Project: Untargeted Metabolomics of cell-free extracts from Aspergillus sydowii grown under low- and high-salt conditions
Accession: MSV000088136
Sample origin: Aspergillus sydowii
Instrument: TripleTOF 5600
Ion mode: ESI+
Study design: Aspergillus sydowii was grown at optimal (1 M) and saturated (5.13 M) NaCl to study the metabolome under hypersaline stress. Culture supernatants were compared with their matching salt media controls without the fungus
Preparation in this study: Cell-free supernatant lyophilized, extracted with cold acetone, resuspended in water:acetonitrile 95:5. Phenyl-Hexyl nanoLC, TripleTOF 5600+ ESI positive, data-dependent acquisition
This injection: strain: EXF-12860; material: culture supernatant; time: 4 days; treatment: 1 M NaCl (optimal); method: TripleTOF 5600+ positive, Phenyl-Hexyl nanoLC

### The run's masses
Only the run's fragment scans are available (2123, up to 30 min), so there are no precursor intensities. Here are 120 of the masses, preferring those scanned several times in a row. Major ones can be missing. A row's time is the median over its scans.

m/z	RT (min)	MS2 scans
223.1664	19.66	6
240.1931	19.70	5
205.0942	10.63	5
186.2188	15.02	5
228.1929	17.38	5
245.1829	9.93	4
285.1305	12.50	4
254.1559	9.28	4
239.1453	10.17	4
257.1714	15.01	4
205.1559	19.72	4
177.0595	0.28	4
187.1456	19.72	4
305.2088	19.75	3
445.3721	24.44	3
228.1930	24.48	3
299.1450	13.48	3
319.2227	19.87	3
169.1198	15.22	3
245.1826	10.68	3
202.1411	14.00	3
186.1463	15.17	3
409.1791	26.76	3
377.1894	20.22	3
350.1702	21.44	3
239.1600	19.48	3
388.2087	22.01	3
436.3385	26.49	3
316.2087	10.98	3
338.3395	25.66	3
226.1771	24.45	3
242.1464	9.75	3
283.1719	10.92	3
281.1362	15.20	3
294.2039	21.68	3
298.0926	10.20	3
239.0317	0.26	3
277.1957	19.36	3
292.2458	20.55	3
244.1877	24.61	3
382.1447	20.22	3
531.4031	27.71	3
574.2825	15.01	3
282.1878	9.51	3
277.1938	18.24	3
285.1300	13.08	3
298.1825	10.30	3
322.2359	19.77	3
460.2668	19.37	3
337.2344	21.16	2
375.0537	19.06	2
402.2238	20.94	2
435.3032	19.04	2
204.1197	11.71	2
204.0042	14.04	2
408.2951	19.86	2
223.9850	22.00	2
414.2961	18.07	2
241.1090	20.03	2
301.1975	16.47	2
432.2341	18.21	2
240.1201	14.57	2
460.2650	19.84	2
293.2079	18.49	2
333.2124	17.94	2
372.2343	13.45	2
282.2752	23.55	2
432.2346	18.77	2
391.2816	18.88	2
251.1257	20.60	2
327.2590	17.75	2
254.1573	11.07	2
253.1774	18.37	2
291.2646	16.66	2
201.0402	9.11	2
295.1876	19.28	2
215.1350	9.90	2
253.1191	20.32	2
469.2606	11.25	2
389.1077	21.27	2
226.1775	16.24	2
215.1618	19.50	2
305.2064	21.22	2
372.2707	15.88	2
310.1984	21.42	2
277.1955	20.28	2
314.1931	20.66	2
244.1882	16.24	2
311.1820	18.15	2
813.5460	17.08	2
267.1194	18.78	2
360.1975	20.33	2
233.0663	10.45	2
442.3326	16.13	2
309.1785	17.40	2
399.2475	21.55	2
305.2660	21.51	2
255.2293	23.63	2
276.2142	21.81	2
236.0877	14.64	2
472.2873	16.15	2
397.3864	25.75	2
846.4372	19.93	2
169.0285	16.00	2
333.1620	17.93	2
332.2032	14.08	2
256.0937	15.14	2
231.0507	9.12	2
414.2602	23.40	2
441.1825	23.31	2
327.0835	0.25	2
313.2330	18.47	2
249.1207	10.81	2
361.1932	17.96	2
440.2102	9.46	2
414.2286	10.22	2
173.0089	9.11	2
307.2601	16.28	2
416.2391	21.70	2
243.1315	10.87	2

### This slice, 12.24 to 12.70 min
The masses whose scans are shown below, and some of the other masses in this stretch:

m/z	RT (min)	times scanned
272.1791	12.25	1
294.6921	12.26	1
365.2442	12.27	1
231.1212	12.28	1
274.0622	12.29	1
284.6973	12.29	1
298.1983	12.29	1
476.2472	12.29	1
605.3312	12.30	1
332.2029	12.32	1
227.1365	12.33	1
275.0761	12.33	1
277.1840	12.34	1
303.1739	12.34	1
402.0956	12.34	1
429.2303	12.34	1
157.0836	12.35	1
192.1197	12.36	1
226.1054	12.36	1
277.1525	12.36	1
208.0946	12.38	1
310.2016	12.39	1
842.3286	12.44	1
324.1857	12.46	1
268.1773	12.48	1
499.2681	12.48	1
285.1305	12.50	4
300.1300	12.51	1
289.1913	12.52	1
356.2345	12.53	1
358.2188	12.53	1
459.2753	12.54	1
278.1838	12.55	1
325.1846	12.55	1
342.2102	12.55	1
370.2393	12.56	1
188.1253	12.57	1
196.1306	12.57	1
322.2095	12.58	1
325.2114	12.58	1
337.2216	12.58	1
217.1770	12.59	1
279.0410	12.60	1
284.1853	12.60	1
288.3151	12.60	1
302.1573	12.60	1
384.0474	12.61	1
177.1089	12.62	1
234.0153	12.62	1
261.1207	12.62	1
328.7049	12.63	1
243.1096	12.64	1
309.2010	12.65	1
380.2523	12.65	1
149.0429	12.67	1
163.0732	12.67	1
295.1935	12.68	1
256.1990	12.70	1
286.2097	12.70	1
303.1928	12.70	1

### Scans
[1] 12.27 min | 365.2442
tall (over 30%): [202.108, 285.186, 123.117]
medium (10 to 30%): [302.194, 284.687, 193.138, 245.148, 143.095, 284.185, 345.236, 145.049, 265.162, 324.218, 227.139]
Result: Neutral losses: HF to 345.236. By mass alone: 123.117 C9H15+. Tentative formulas, best first: C20H33N2O4+, score 0.24. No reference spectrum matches.

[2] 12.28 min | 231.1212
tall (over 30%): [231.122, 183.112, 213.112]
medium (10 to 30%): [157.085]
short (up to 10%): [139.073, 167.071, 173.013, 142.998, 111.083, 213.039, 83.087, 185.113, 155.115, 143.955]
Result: Best ion formula, uncertain: C11H19O5+. This ion alone may not settle the call.
Peaks: 83.087: C6H11+ (C5H8O5 lost) | 157.085: C8H13O3+ (C3H6O2 lost) | 167.071: C9H11O3+ | 213.112: C11H17O4+ (H2O lost) | 231.122: C11H19O5+ (precursor)

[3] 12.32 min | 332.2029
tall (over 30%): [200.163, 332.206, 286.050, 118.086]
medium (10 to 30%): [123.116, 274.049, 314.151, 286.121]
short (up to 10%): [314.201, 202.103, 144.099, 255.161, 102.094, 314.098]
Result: Neutral losses: C5H8O4 to 200.163. By mass alone: 118.086 C5H12NO2+. Formula: undetermined. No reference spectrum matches.

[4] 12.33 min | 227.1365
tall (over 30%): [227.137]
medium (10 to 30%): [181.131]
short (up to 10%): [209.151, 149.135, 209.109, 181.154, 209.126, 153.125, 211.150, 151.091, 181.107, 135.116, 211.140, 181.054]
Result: Best ion formula, uncertain: C11H19N2O3+. This scan alone may not settle the call.

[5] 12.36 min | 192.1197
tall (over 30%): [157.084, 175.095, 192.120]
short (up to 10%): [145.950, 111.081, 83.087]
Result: Neutral losses: NH3 to 175.095, H2O + NH3 to 157.084. By mass alone: 83.087 C6H11+. Formula: undetermined. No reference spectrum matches.

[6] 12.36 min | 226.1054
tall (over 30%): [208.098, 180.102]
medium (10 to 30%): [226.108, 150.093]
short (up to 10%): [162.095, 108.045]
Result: C11H16NO4+; most likely C11H15NO4 as [M+H]+. No structure assigned.
Peaks: 108.045: C6H6NO+ (C5H10O3 lost) | 150.093: C9H12NO+ (C2H4O3 lost) | 180.102: C10H14NO2+ (CH2O2 lost) | 208.098: C11H14NO3+ (H2O lost) | 226.108: C11H16NO4+ (precursor)
Ranked candidates for C11H15NO4 [M+H]+: CC12C(=O)N(CCO)C(=O)C1C1CCC2O1, p=0.14 | not listed, p=0.86

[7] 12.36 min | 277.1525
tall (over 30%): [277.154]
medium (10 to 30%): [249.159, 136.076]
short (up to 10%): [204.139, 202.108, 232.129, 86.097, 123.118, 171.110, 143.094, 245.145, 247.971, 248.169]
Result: Composition C15H21N2O3+; not identified further. Class: Carboxylic acids and derivatives.
Peaks: 86.097: C5H12N+ (C10H9NO3 lost) | 123.118: C9H15+ (C6H6N2O3 lost) | 136.076: C8H10NO+ (C7H11NO2 lost) | 204.139: C13H18NO+ (C2H3NO2 lost) | 249.159: C14H21N2O2+ (CO lost) | 277.154: C15H21N2O3+ (precursor)

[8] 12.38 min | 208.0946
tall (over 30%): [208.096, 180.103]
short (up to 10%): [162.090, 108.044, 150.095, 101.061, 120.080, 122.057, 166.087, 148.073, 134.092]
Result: Comes out with scan 6, and the two masses fit one molecule, C11H15NO4, as [M+H]+ there and [M+H-H2O]+ here. The ion is then C11H14NO3+.
Peaks: 101.061: C5H9O2+ (C6H5NO lost) | 108.044: C6H6NO+ (C5H8O2 lost) | 120.080: C8H10N+ (C3H4O3 lost) | 162.090: C10H12NO+ (CH2O2 lost) | 166.087: C9H12NO2+ (C2H2O lost) | 180.103: C10H14NO2+ (CO lost) | 208.096: C11H14NO3+ (precursor)

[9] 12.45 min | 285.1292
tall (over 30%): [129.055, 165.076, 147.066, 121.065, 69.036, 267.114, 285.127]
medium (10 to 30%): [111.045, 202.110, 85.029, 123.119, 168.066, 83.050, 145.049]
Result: C14H21O6+; most likely C14H20O6 as [M+H]+. No structure assigned.
Peaks: 83.050: C5H7O+ | 85.029: C4H5O2+ | 111.045: C6H7O2+ (C8H14O4 lost) | 121.065: C8H9O+ (C6H12O5 lost) | 129.055: C6H9O3+ (C8H12O3 lost) | 145.049: C6H9O4+ (C8H12O2 lost) | 147.066: C6H11O4+ (C8H10O2 lost) | 165.076: C6H13O5+ (C8H8O lost)

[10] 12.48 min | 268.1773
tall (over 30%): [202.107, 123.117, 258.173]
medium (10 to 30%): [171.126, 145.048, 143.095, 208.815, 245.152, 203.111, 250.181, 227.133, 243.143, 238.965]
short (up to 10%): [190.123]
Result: Formula: undetermined. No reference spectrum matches.

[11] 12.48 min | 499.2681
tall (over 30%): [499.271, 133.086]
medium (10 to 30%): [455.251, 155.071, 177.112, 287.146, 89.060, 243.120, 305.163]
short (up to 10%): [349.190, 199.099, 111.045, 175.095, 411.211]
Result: Best ion formula, uncertain: C22H43O12+. This scan alone may not settle the call.
Peaks: 89.060: C4H9O2+ | 111.045: C6H7O2+ | 133.086: C6H13O3+ | 155.071: C8H11O3+ | 175.095: C8H15O4+ | 177.112: C8H17O4+ | 199.099: C10H15O4+ | 243.120: C12H19O5+ | 305.163: C14H25O7+ (C8H18O5 lost) | 455.251: C20H39O11+ (C2H4O lost) | 499.271: C22H43O12+ (precursor)
Ranked candidates for C22H42O12 [M+H]+: OCCOCCOCCOCCOC1COC2C(OCCOCCOCCOCCO)COC12, p=0.11 | O=C(CCCCC(=O)OCCOCCOCCOCCO)OCCOCCOCCOCCO, p=0.09 | not listed, p=0.80

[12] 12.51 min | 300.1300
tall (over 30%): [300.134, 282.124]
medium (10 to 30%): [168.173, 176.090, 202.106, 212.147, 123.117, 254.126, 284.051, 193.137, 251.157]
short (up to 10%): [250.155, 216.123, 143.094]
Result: Best ion formula, uncertain: C16H18N3O3+. This scan alone may not settle the call.

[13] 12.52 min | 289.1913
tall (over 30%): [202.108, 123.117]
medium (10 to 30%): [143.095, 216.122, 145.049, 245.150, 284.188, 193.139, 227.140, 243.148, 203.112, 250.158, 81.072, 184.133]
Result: Neutral losses: C2H6O to 243.148. By mass alone: 81.072 C6H9+. Tentative formulas, best first: C17H25N2O2+, score 0.21. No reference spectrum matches.

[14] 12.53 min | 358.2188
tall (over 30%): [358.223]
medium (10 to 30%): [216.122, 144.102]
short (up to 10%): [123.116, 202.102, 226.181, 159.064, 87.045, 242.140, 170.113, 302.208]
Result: By mass alone: 87.045 C4H7O2+. Tentative formulas, best first: C18H32NO6+, score 0.16. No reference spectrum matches.

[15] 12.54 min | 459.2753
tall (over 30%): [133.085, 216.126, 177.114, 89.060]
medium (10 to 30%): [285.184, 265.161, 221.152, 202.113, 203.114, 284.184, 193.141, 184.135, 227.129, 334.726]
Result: [M+H]+ of C20H42O11, probably decaethylene glycol, OCCOCCOCCOCCOCCOCCOCCOCCOCCOCCO. This scan alone may not settle the call.
Peaks: 89.060: C4H9O2+ | 133.085: C6H13O3+ | 177.114: C8H17O4+ | 221.152: C14H21O2+ | 227.129: C12H19O4+
Ranked candidates for C20H42O11 [M+H]+: decaethylene glycol, OCCOCCOCCOCCOCCOCCOCCOCCOCCOCCO, p=0.74 | not listed, p=0.26

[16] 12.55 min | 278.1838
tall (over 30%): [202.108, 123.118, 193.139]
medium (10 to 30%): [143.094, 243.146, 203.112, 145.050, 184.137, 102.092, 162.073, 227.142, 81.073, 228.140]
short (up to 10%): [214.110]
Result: Neutral losses: H2O + NH3 to 243.146. By mass alone: 123.118 C9H15+. Formula: undetermined. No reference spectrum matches.

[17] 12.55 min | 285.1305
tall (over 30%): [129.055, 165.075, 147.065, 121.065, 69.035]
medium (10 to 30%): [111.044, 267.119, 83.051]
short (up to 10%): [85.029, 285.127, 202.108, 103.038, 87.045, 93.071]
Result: C14H21O6+; most likely C14H20O6 as [M+H]+. No structure assigned.
Peaks: 69.035: C4H5O+ | 83.051: C5H7O+ | 85.029: C4H5O2+ | 87.045: C4H7O2+ (C10H14O4 lost) | 93.071: C7H9+ (C7H12O6 lost) | 103.038: C4H7O3+ (C10H14O3 lost) | 111.044: C6H7O2+ (C8H14O4 lost) | 121.065: C8H9O+ (C6H12O5 lost) | 129.055: C6H9O3+ (C8H12O3 lost) | 147.065: C6H11O4+ (C8H10O2 lost) | 165.075: C6H13O5+ (C8H8O lost)

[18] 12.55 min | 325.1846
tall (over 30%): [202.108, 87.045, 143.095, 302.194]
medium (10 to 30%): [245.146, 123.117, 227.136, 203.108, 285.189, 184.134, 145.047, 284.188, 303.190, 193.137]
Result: By mass alone: 87.045 C4H7O2+. Formula: undetermined. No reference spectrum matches.

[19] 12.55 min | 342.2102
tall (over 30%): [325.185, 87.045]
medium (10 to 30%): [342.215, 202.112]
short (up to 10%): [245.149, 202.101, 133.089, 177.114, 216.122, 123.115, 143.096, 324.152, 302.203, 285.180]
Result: Neutral losses: NH3 to 325.185. By mass alone: 87.045 C4H7O2+. Formula: undetermined. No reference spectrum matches.

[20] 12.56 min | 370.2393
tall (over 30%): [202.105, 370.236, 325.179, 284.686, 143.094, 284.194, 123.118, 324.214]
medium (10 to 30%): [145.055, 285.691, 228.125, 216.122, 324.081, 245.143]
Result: By mass alone: 123.118 C9H15+. Formula: undetermined. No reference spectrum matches.

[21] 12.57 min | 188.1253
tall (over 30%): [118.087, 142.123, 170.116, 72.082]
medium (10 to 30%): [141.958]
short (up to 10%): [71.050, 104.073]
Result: C9H18NO3+; most likely C9H17NO3 as [M+H]+. No structure assigned. Class: Carboxylic acids and derivatives.
Peaks: 71.050: C4H7O+ (C5H11NO2 lost) | 72.082: C4H10N+ (C5H8O3 lost) | 104.073: C4H10NO2+ (C5H8O lost) | 118.087: C5H12NO2+ (C4H6O lost) | 142.123: C8H16NO+ (CH2O2 lost) | 170.116: C9H16NO2+ (H2O lost)
Ranked candidates for C9H17NO3 [M+H]+: 2-(butanoylamino)pentanoic acid, CCCC(=O)NC(CCC)C(=O)O, p=0.06 | 3-methyl-2-(2-methylpropanoylamino)butanoic acid, CC(C)C(=O)NC(C(=O)O)C(C)C, p=0.06 | not listed, p=0.88

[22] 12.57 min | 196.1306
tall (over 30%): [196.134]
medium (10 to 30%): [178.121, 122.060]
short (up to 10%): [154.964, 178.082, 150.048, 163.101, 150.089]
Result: Composition C11H18NO2+; not identified further.
Peaks: 122.060: C7H8NO+ (C4H10O lost) | 178.121: C11H16NO+ (H2O lost) | 196.134: C11H18NO2+ (precursor)

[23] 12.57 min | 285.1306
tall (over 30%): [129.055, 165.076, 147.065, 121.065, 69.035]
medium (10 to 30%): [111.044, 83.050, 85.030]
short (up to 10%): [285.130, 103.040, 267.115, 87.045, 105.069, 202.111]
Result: C14H21O6+; most likely C14H20O6 as [M+H]+. No structure assigned.
Peaks: 69.035: C4H5O+ | 83.050: C5H7O+ | 85.030: C4H5O2+ | 87.045: C4H7O2+ (C10H14O4 lost) | 103.040: C4H7O3+ (C10H14O3 lost) | 105.069: C8H9+ (C6H12O6 lost) | 111.044: C6H7O2+ (C8H14O4 lost) | 121.065: C8H9O+ (C6H12O5 lost) | 129.055: C6H9O3+ (C8H12O3 lost) | 147.065: C6H11O4+ (C8H10O2 lost) | 165.076: C6H13O5+ (C8H8O lost)

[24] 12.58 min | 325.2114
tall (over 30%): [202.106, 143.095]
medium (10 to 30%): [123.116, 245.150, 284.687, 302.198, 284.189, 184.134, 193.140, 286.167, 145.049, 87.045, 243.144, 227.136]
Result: Best ion formula, uncertain: C17H29N2O4+. This ion alone may not settle the call.
Peaks: 87.045: C4H7O2+ | 123.116: C9H15+ | 145.049: C6H9O4+ (C11H20N2 lost) | 184.134: C10H18NO2+ (C7H11NO2 lost) | 202.106: C9H16NO4+ (C8H13N lost) | 245.150: C11H21N2O4+ (C6H8 lost)

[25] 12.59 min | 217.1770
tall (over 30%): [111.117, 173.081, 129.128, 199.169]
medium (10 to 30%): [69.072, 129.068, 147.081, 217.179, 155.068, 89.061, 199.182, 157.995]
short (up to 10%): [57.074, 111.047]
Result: C12H25O3+; most likely C12H24O3 as [M+H]+. No structure assigned.
Peaks: 69.072: C5H9+ (C7H16O3 lost) | 111.117: C8H15+ (C4H10O3 lost) | 129.128: C8H17O+ (C4H8O2 lost) | 199.169: C12H23O2+ (H2O lost) | 217.179: C12H25O3+ (precursor)
Ranked candidates for C12H24O3 [M+H]+: CC(C)C(=O)OCC(C)(C)C(O)C(C)C, p=0.20 | 3-hydroxy-2,4,4-trimethylpentyl 2-methylpropanoate, CC(C)C(=O)OCC(C)C(O)C(C)(C)C, p=0.03 | Propanoic acid, 2-methyl-, 2-ethyl-3-hydroxyhexyl ester, CCCC(O)C(CC)COC(=O)C(C)C, p=0.03 | not listed, p=0.74

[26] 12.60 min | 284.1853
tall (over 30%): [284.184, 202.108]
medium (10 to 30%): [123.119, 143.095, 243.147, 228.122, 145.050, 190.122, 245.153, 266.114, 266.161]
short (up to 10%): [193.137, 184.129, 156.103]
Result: Best ion formula, uncertain: C15H26NO4+.
Peaks: 145.050: C6H9O4+ (C9H17N lost) | 156.103: C8H14NO2+ (C7H12O2 lost) | 190.122: C12H16NO+ | 202.108: C9H16NO4+ (C6H10 lost) | 228.122: C11H18NO4+ (C4H8 lost) | 284.184: C15H26NO4+ (precursor)

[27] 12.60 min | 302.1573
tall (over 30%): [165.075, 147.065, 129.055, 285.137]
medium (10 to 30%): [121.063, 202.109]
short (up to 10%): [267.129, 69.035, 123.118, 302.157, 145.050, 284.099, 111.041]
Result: Composition C14H24NO6+; not identified further.
Peaks: 69.035: C4H5O+ | 123.118: C9H15+ (C5H9NO6 lost) | 129.055: C6H9O3+ (C8H15NO3 lost) | 145.050: C6H9O4+ (C8H15NO2 lost) | 147.065: C6H11O4+ (C8H13NO2 lost) | 165.075: C6H13O5+ (C8H11NO lost) | 202.109: C9H16NO4+ (C5H8O2 lost) | 285.137: C14H21O6+ (NH3 lost) | 302.157: C14H24NO6+ (precursor)

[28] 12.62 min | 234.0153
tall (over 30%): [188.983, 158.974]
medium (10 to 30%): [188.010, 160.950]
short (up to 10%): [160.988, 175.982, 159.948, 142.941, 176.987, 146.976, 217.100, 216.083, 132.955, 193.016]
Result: Reads as inorganic or metal-containing ion.

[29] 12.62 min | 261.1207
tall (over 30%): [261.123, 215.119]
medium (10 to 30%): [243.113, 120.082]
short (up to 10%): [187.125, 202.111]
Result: C14H17N2O3+; most likely C14H16N2O3 as [M+H]+. No structure assigned.
Peaks: 120.082: C8H10N+ (C6H7NO3 lost) | 215.119: C13H15N2O+ (CH2O2 lost) | 243.113: C14H15N2O2+ (H2O lost) | 261.123: C14H17N2O3+ (precursor)
Ranked candidates for C14H16N2O3 [M+H]+: O=C(NC(Cc1ccccc1)C(=O)O)C1=NCCC1 (in silico), p=0.07 | C#CCNCC(=O)NC(Cc1ccccc1)C(=O)O, p=0.07 | not listed, p=0.86

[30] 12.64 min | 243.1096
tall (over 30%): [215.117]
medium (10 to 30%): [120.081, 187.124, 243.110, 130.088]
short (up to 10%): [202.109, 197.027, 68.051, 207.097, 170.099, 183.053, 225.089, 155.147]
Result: Elutes with scan 29, and together they fit one molecule, C14H16N2O3, as [M+H]+ there and [M+H-H2O]+ here. That would make the ion C14H15N2O2+.
Peaks: 68.051: C4H6N+ (C10H9NO2 lost) | 120.081: C8H10N+ (C6H5NO2 lost) | 187.124: C12H15N2+ (C2O2 lost) | 215.117: C13H15N2O+ (CO lost)

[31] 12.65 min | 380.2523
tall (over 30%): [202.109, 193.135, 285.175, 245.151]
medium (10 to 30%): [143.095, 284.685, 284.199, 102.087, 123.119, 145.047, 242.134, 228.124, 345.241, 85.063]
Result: By mass alone: 123.119 C9H15+. Formula: undetermined. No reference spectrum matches.

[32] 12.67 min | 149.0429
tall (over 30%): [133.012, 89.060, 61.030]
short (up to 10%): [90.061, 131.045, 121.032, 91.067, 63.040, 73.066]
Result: By mass alone: 89.060 C4H9O2+. Often a marker: 89.060 (polyethylene glycol unit); isomers are possible. Formula: undetermined. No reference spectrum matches.

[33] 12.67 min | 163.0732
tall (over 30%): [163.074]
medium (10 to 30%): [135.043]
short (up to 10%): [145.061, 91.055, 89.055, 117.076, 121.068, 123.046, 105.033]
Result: Composition C10H11O2+; not identified further.
Peaks: 91.055: C7H7+ (C3H4O2 lost) | 105.033: C7H5O+ (C3H6O lost) | 123.046: C7H7O2+ (C3H4 lost) | 135.043: C8H7O2+ (C2H4 lost) | 163.074: C10H11O2+ (precursor)

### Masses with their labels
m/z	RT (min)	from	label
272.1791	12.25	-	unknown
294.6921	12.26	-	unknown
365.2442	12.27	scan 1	unknown
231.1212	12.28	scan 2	tentatively C11H19O5+
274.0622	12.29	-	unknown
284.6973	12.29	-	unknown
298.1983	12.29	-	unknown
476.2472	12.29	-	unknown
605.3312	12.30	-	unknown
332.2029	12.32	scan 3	unknown
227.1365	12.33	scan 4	tentatively C11H19N2O3+
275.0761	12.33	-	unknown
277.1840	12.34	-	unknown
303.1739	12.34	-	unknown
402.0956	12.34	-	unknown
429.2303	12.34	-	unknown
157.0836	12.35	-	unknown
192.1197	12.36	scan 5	unknown
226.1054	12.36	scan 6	probably C11H15NO4 [M+H]+
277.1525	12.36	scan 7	C15H21N2O3+
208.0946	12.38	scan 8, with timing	probably [M+H-H2O]+ of the molecule that gives 226.1054 (C11H15NO4)
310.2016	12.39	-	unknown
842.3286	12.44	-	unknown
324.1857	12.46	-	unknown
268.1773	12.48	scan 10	unknown
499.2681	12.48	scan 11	tentatively C22H43O12+
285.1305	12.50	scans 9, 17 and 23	probably C14H20O6 [M+H]+
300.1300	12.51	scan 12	tentatively C16H18N3O3+
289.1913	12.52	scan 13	unknown
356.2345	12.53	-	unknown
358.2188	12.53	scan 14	unknown
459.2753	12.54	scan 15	likely decaethylene glycol, C20H42O11 [M+H]+, usually a lab contaminant
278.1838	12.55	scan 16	unknown
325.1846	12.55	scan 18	unknown
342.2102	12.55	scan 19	unknown
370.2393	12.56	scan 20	unknown
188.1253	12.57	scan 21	probably C9H17NO3 [M+H]+
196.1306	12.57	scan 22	C11H18NO2+
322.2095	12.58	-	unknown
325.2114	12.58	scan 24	tentatively C17H29N2O4+
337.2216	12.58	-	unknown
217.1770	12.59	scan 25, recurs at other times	probably C12H24O3 [M+H]+ (perhaps background, or a peak's tail)
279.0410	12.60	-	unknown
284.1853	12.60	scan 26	tentatively C15H26NO4+
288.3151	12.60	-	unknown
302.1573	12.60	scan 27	C14H24NO6+
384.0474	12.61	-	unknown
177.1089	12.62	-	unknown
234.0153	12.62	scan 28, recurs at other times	probably an inorganic or metal-containing ion (perhaps background, or a peak's tail)
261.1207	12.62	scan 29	probably C14H16N2O3 [M+H]+
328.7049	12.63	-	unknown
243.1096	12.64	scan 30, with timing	probably [M+H-H2O]+ of the molecule that gives 261.1207 (C14H16N2O3)
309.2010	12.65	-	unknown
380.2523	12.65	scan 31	unknown
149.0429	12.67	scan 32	unknown
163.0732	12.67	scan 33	C10H11O2+
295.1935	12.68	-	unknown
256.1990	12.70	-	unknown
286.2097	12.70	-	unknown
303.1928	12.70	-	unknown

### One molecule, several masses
- At 12.36 min, 2 masses probably come from one molecule, C11H15NO4: 226.1054 [M+H]+ and 208.0946 [M+H-H2O]+.
- At 12.62 min, 2 masses probably come from one molecule, C14H16N2O3: 261.1207 [M+H]+ and 243.1096 [M+H-H2O]+.